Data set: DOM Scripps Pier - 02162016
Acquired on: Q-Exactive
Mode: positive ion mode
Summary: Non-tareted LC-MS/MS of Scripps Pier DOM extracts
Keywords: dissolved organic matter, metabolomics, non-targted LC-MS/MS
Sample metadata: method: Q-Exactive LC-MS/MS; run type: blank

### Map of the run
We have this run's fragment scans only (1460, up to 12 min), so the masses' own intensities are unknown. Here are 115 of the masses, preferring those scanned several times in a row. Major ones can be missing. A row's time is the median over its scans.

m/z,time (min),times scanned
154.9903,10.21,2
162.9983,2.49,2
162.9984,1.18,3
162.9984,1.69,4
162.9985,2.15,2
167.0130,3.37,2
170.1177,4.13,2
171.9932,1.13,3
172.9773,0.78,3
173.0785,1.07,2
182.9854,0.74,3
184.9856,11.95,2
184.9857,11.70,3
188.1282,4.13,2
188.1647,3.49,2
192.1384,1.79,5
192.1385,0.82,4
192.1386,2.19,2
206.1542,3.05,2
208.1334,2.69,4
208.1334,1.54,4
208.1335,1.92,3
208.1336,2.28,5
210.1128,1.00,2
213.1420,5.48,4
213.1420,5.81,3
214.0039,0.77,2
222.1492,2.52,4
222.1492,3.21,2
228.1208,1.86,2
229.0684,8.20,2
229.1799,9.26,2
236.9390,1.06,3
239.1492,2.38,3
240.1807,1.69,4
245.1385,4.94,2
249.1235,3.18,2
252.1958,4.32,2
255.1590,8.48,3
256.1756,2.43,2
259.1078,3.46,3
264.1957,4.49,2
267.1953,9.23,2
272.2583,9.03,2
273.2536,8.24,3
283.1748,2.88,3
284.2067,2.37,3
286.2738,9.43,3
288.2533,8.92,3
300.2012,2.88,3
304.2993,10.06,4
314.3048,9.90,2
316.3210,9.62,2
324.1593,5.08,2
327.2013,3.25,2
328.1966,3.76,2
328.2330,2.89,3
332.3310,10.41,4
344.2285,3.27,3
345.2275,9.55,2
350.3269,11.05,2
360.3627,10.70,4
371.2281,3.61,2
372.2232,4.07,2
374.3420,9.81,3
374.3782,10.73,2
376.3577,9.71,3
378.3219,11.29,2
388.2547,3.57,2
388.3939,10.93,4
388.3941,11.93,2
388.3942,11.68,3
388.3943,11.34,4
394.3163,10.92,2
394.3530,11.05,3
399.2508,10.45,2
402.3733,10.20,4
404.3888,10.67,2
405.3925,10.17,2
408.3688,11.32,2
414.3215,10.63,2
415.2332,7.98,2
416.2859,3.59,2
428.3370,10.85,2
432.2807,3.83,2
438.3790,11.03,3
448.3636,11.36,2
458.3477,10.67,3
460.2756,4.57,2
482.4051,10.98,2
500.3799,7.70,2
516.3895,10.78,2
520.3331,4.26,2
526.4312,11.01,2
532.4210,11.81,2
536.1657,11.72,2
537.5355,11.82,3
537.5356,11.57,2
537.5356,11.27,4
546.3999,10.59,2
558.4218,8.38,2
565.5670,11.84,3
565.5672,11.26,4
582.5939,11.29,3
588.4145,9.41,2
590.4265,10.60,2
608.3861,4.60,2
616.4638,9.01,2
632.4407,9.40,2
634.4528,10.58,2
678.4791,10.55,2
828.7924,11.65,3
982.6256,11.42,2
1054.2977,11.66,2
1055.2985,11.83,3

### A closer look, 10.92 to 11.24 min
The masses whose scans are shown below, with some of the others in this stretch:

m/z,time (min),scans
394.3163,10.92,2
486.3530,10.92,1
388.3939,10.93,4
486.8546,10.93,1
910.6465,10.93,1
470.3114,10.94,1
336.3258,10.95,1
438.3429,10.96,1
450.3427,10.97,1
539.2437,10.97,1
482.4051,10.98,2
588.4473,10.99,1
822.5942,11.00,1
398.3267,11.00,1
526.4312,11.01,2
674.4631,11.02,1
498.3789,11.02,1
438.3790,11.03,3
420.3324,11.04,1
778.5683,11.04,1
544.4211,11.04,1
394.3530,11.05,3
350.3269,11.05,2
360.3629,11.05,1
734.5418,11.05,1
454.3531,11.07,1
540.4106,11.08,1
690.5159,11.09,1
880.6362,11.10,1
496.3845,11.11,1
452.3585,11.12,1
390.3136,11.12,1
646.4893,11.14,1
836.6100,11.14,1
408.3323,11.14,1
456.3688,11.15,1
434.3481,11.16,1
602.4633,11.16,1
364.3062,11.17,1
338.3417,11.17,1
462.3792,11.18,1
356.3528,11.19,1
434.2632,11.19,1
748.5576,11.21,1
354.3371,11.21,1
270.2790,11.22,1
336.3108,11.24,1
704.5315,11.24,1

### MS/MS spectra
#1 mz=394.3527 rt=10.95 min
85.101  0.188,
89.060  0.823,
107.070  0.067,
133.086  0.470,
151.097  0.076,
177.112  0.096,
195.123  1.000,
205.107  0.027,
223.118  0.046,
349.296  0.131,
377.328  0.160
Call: Ion C21H48NO5+, likely [M+NH4]+ of C21H44O5; structure open. Class: Organooxygen compounds.
Ranked candidates for C21H44O5 [M+NH4]+: 2-[2-[2-(2-tridecoxyethoxy)ethoxy]ethoxy]ethanol, CCCCCCCCCCCCCOCCOCCOCCOCCO: 0.13; 2-[2-[2-(2-tridecan-7-yloxyethoxy)ethoxy]ethoxy]ethanol, CCCCCCC(CCCCCC)OCCOCCOCCOCCO: 0.06; CCCCCCCCCCCC(C)OCCOCCOCCOCCO (in silico): 0.04; not listed: 0.77

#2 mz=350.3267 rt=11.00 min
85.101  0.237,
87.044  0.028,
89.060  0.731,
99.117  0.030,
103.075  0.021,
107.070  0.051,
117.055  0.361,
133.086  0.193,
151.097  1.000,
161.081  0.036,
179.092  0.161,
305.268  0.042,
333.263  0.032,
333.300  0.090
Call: Ion C19H44NO4+, likely [M+NH4]+ of C19H40O4; structure open.
Ranked candidates for C19H40O4 [M+NH4]+: 2-[2-(2-tridecoxyethoxy)ethoxy]ethanol, CCCCCCCCCCCCCOCCOCCOCCO: 0.48; not listed: 0.52

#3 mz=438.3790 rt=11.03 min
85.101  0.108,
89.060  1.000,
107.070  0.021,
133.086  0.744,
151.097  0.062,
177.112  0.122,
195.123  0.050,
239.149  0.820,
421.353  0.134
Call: Ion C23H52NO6+, likely [M+NH4]+ of C23H48O6; structure open.

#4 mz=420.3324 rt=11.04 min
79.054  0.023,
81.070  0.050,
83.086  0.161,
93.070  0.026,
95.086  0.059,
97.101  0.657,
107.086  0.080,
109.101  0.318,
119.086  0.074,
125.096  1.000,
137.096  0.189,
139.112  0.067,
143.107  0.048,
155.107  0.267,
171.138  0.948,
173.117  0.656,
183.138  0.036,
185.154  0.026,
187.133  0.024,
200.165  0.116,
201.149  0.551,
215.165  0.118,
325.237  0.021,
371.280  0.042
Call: Ion C22H46NO6+, likely [M+NH4]+ of C22H42O6; structure open.

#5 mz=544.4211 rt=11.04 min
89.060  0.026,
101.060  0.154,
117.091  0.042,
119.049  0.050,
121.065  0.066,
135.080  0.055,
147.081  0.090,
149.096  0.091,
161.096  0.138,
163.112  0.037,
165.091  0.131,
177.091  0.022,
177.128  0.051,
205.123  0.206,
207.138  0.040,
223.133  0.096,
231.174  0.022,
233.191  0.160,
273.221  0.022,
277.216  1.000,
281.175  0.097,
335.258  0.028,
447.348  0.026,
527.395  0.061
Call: Ion C30H58NO7+, likely [M+NH4]+ of C30H54O7; structure open.

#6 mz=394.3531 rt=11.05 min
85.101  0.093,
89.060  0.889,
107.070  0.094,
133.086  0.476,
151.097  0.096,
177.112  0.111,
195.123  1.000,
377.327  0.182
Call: Ion C21H48NO5+, likely [M+NH4]+ of C21H44O5; structure open.
Ranked candidates for C21H44O5 [M+NH4]+: 2-[2-[2-(2-tridecoxyethoxy)ethoxy]ethoxy]ethanol, CCCCCCCCCCCCCOCCOCCOCCOCCO: 0.13; 2-[2-[2-(2-tridecan-7-yloxyethoxy)ethoxy]ethoxy]ethanol, CCCCCCC(CCCCCC)OCCOCCOCCOCCO: 0.06; CCCCCCCCCCCC(C)OCCOCCOCCOCCO (in silico): 0.04; not listed: 0.77

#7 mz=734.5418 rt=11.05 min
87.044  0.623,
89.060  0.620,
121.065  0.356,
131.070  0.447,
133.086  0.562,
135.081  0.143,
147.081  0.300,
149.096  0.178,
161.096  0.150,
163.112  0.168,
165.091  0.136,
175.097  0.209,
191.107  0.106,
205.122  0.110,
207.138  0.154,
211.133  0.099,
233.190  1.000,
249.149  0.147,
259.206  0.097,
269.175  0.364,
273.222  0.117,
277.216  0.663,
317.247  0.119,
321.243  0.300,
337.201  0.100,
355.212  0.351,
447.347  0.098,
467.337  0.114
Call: Ion C39H76NO11+, likely [M+NH4]+ of C39H72O11; structure open.

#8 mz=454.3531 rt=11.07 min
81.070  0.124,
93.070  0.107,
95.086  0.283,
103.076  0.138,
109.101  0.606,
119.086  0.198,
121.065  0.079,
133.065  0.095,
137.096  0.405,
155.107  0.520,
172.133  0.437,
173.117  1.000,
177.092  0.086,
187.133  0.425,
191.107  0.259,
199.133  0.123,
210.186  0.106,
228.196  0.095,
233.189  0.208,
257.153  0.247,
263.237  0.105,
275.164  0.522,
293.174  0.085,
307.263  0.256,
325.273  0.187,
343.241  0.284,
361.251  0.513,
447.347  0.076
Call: Low-mass fragments fit 173.117 C9H17O3+, 172.133 C9H18NO2+, 155.107 C9H15O2+, 137.096 C9H13O+, 109.101 C8H13+. Ranked ion formulas (unconfirmed): C26H48NO5+, score 0.36. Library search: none.

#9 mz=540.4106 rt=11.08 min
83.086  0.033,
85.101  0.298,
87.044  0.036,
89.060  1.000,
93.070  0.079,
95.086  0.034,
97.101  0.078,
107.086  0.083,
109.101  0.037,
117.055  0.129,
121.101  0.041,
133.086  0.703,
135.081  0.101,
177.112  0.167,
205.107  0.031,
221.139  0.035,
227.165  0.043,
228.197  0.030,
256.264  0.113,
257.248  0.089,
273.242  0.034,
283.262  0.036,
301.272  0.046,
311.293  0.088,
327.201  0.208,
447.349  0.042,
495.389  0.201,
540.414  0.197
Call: Ion C27H58NO9+, likely [M+NH4]+ of C27H54O9; structure open. Class: Carboxylic acids and derivatives.

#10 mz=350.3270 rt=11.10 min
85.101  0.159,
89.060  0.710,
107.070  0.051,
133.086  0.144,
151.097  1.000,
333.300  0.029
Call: Ion C19H44NO4+, likely [M+NH4]+ of C19H40O4; structure open. Class: Organooxygen compounds.
Ranked candidates for C19H40O4 [M+NH4]+: 2-[2-(2-tridecoxyethoxy)ethoxy]ethanol, CCCCCCCCCCCCCOCCOCCOCCO: 0.50; 2-[2-(2-tridecan-2-yloxyethoxy)ethoxy]ethanol, CCCCCCCCCCCC(C)OCCOCCOCCO: 0.09; not listed: 0.41

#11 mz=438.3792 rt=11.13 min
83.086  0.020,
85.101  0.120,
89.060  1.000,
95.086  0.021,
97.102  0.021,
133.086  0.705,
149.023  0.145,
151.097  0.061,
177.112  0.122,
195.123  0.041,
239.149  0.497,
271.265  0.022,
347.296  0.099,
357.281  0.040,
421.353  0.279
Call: Ion C23H52NO6+, likely [M+NH4]+ of C23H48O6; structure open.

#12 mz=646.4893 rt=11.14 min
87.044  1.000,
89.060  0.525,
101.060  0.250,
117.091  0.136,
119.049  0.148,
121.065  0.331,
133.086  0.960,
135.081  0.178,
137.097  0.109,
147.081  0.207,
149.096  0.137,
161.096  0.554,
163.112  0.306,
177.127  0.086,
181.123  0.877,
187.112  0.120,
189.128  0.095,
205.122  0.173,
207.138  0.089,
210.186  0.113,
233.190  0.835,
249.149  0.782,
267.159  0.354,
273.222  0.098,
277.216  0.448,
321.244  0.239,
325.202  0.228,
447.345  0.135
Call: Ion C35H68NO9+, likely [M+NH4]+ of C35H64O9; structure open.

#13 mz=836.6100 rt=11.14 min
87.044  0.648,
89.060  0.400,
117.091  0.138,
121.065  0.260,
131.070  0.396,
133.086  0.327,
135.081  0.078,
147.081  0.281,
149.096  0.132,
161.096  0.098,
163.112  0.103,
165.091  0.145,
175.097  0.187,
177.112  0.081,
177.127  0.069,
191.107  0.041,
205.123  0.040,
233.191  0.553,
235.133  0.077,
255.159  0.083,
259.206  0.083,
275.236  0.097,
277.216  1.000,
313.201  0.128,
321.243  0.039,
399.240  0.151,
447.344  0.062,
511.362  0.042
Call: Ion C44H86NO13+, likely [M+NH4]+ of C44H82O13; structure open.
Ranked candidates for C44H82O13 [M+NH4]+: CCCCCCCCc1ccc(OCCOCCOCCOCCOCCOCCOCCOCCOCCOCCOCCOCCOCCCCCC)cc1: 0.10; CCCCCCCCCc1ccc(OCCOCCOCCOCCOCCOCCOCCOCCOCCOCCOCCOCCOCC(C)CC)cc1: 0.07; CCCCCCOCCOCCOCCOCCOCCOCCOCCOCCOCCOCCOCCOCCOc1ccc(C(C)(C)CC(C)(C)C)cc1 (in silico): 0.04; CCCCCCCCCc1ccc(OCCOCCOCCOCCOCCOCCOCCOCCOCCOCCOCCOCCOCCCCC)cc1: 0.04; not listed: 0.75

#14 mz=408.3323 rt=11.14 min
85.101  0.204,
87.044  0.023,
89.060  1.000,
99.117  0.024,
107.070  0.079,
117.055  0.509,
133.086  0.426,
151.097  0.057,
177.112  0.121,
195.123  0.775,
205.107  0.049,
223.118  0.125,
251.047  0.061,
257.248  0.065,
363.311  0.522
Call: Ion C21H46NO6+, likely [M+NH4]+ of C21H42O6; structure open.
Ranked candidates for C21H42O6 [M+NH4]+: 2-[2-[2-(2-dodecoxyethoxy)ethoxy]ethoxy]ethyl formate, CCCCCCCCCCCCOCCOCCOCCOCCOC=O: 0.42; not listed: 0.58

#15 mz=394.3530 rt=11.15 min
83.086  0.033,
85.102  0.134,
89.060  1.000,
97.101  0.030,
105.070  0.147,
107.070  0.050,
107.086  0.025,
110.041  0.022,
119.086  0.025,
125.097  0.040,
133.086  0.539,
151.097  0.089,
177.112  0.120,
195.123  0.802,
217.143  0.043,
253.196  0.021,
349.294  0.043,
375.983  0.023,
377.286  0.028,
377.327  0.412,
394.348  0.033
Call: Ion C21H48NO5+, likely [M+NH4]+ of C21H44O5; structure open.
Ranked candidates for C21H44O5 [M+NH4]+: 2-[2-[2-(2-tridecoxyethoxy)ethoxy]ethoxy]ethanol, CCCCCCCCCCCCCOCCOCCOCCOCCO: 0.13; 2-[2-[2-(2-tridecan-7-yloxyethoxy)ethoxy]ethoxy]ethanol, CCCCCCC(CCCCCC)OCCOCCOCCOCCO: 0.06; CCCCCCCCCCCC(C)OCCOCCOCCOCCO (in silico): 0.04; not listed: 0.77

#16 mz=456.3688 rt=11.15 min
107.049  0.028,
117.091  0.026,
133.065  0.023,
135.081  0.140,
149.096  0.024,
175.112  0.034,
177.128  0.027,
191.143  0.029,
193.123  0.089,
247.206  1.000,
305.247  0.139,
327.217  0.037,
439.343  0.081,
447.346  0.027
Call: Ion C26H50NO5+, likely [M+NH4]+ of C26H46O5; structure open. Class: Benzene and substituted derivatives.
Ranked candidates for C26H46O5 [M+NH4]+: CC(O)COC(C)COC(C)COC(C)COc1ccc(C(C)(C)CC(C)(C)C)cc1 (in silico): 0.11; not listed: 0.89

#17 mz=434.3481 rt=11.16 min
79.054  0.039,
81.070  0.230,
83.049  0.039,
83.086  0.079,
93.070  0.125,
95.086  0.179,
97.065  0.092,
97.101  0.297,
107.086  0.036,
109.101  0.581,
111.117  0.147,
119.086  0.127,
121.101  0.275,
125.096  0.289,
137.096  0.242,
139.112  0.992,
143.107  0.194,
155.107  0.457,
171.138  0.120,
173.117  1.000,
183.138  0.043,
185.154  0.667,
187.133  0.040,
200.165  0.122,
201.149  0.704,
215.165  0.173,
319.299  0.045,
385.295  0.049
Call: Ion C23H48NO6+, likely [M+NH4]+ of C23H44O6; structure open.

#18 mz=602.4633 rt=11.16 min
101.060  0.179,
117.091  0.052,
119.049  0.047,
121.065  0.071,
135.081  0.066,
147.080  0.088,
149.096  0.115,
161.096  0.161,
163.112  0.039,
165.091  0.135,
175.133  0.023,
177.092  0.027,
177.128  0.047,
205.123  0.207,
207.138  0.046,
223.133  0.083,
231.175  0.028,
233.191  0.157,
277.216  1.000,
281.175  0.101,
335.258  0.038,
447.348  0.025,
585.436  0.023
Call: Tentative composition C33H64NO8+.

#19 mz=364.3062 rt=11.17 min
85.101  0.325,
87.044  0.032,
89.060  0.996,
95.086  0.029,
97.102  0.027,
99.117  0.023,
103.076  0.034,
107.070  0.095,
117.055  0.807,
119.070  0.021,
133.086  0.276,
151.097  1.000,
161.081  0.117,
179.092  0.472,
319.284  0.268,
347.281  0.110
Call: Ion C19H42NO5+, likely [M+NH4]+ of C19H38O5; structure open.
Ranked candidates for C19H38O5 [M+NH4]+: 2-[2-(2-dodecoxyethoxy)ethoxy]ethyl formate, CCCCCCCCCCCCOCCOCCOCCOC=O: 0.48; not listed: 0.52

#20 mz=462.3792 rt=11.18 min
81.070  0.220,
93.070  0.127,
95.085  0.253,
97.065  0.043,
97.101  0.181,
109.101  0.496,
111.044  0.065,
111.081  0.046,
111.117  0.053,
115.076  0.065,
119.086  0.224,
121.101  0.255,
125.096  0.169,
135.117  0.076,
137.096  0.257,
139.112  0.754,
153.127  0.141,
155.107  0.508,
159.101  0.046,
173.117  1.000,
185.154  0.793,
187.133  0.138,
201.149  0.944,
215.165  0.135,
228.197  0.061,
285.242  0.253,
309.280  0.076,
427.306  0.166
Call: Tentative composition C25H52NO6+.

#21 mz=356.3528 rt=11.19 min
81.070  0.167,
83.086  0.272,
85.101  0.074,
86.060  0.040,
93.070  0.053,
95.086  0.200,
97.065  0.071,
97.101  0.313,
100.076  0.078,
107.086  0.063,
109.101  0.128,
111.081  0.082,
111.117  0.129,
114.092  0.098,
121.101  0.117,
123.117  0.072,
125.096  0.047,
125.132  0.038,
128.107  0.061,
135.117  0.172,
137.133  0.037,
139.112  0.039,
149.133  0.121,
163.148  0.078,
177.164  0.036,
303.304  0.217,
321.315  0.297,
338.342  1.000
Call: Composition C22H46NO2+; not identified further.

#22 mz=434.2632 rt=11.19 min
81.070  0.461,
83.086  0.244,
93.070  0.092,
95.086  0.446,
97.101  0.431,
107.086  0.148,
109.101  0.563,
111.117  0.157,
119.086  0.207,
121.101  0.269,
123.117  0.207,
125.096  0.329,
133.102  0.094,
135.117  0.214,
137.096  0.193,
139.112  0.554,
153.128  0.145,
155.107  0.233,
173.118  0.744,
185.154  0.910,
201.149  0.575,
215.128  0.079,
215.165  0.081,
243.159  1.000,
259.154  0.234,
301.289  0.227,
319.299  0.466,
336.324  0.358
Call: Low-mass fragments fit 173.118 C9H17O3+, 139.112 C9H15O+, 109.101 C8H13+, 95.086 C7H11+, 81.070 C6H9+. Ranked ion formulas (unconfirmed): C21H37N3NaO5+, score 0.10. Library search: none.

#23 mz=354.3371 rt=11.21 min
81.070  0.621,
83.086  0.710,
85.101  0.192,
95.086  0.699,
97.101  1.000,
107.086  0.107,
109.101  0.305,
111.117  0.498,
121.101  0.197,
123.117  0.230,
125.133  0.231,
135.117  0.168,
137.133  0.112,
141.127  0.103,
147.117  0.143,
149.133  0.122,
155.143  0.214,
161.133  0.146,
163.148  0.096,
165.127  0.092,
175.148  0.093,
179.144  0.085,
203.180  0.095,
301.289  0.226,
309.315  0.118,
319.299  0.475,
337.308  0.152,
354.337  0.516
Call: Composition C22H44NO2+; not identified further.

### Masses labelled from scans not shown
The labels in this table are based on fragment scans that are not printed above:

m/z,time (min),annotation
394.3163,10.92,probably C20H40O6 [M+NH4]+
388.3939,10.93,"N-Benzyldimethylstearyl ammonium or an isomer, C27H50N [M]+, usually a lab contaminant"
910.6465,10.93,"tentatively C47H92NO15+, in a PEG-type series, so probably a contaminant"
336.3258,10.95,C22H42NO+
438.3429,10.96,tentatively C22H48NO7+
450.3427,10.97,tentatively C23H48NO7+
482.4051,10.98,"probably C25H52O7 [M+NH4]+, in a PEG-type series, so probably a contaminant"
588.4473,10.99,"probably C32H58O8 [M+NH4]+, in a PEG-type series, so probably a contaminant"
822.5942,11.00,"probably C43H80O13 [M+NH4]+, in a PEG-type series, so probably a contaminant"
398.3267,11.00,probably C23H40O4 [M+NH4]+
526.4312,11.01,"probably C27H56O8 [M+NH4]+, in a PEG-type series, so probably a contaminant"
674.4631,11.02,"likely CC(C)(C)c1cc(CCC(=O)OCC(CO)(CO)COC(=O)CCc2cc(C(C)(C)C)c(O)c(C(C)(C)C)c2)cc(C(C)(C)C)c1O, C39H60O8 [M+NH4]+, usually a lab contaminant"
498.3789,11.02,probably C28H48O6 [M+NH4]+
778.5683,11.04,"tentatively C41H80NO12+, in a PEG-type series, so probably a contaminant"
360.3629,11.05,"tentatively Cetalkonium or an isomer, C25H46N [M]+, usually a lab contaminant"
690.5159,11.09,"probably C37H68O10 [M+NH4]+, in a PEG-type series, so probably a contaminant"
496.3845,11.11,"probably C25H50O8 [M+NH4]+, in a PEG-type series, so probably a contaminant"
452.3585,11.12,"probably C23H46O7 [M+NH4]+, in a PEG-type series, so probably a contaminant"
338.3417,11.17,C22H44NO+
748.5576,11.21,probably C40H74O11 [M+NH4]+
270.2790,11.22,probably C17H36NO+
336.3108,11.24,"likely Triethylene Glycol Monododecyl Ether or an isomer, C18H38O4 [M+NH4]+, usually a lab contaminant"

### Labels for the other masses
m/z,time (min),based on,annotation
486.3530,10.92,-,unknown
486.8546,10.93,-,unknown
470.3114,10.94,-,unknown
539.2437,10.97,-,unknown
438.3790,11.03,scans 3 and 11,"probably C23H48O6 [M+NH4]+, in a PEG-type series, so probably a contaminant"
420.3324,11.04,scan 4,probably C22H42O6 [M+NH4]+
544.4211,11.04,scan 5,"probably C30H54O7 [M+NH4]+, in a PEG-type series, so probably a contaminant"
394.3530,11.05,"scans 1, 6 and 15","probably C21H44O5 [M+NH4]+, in a PEG-type series, so probably a contaminant"
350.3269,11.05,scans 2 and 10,"probably C19H40O4 [M+NH4]+, in a PEG-type series, so probably a contaminant"
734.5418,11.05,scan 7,"probably C39H72O11 [M+NH4]+, in a PEG-type series, so probably a contaminant"
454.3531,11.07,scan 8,unknown
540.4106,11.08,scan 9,"probably C27H54O9 [M+NH4]+, in a PEG-type series, so probably a contaminant"
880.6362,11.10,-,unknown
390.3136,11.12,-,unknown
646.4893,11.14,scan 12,"probably C35H64O9 [M+NH4]+, in a PEG-type series, so probably a contaminant"
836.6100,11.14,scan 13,probably C44H82O13 [M+NH4]+
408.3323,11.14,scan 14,"probably C21H42O6 [M+NH4]+, in a PEG-type series, so probably a contaminant"
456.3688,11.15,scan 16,probably C26H46O5 [M+NH4]+
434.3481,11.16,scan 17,probably C23H44O6 [M+NH4]+
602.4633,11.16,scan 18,"tentatively C33H64NO8+, in a PEG-type series, so probably a contaminant"
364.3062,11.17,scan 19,"probably C19H38O5 [M+NH4]+, in a PEG-type series, so probably a contaminant"
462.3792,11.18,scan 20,tentatively C25H52NO6+
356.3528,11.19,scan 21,C22H46NO2+
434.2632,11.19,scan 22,unknown
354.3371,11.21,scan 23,C22H44NO2+
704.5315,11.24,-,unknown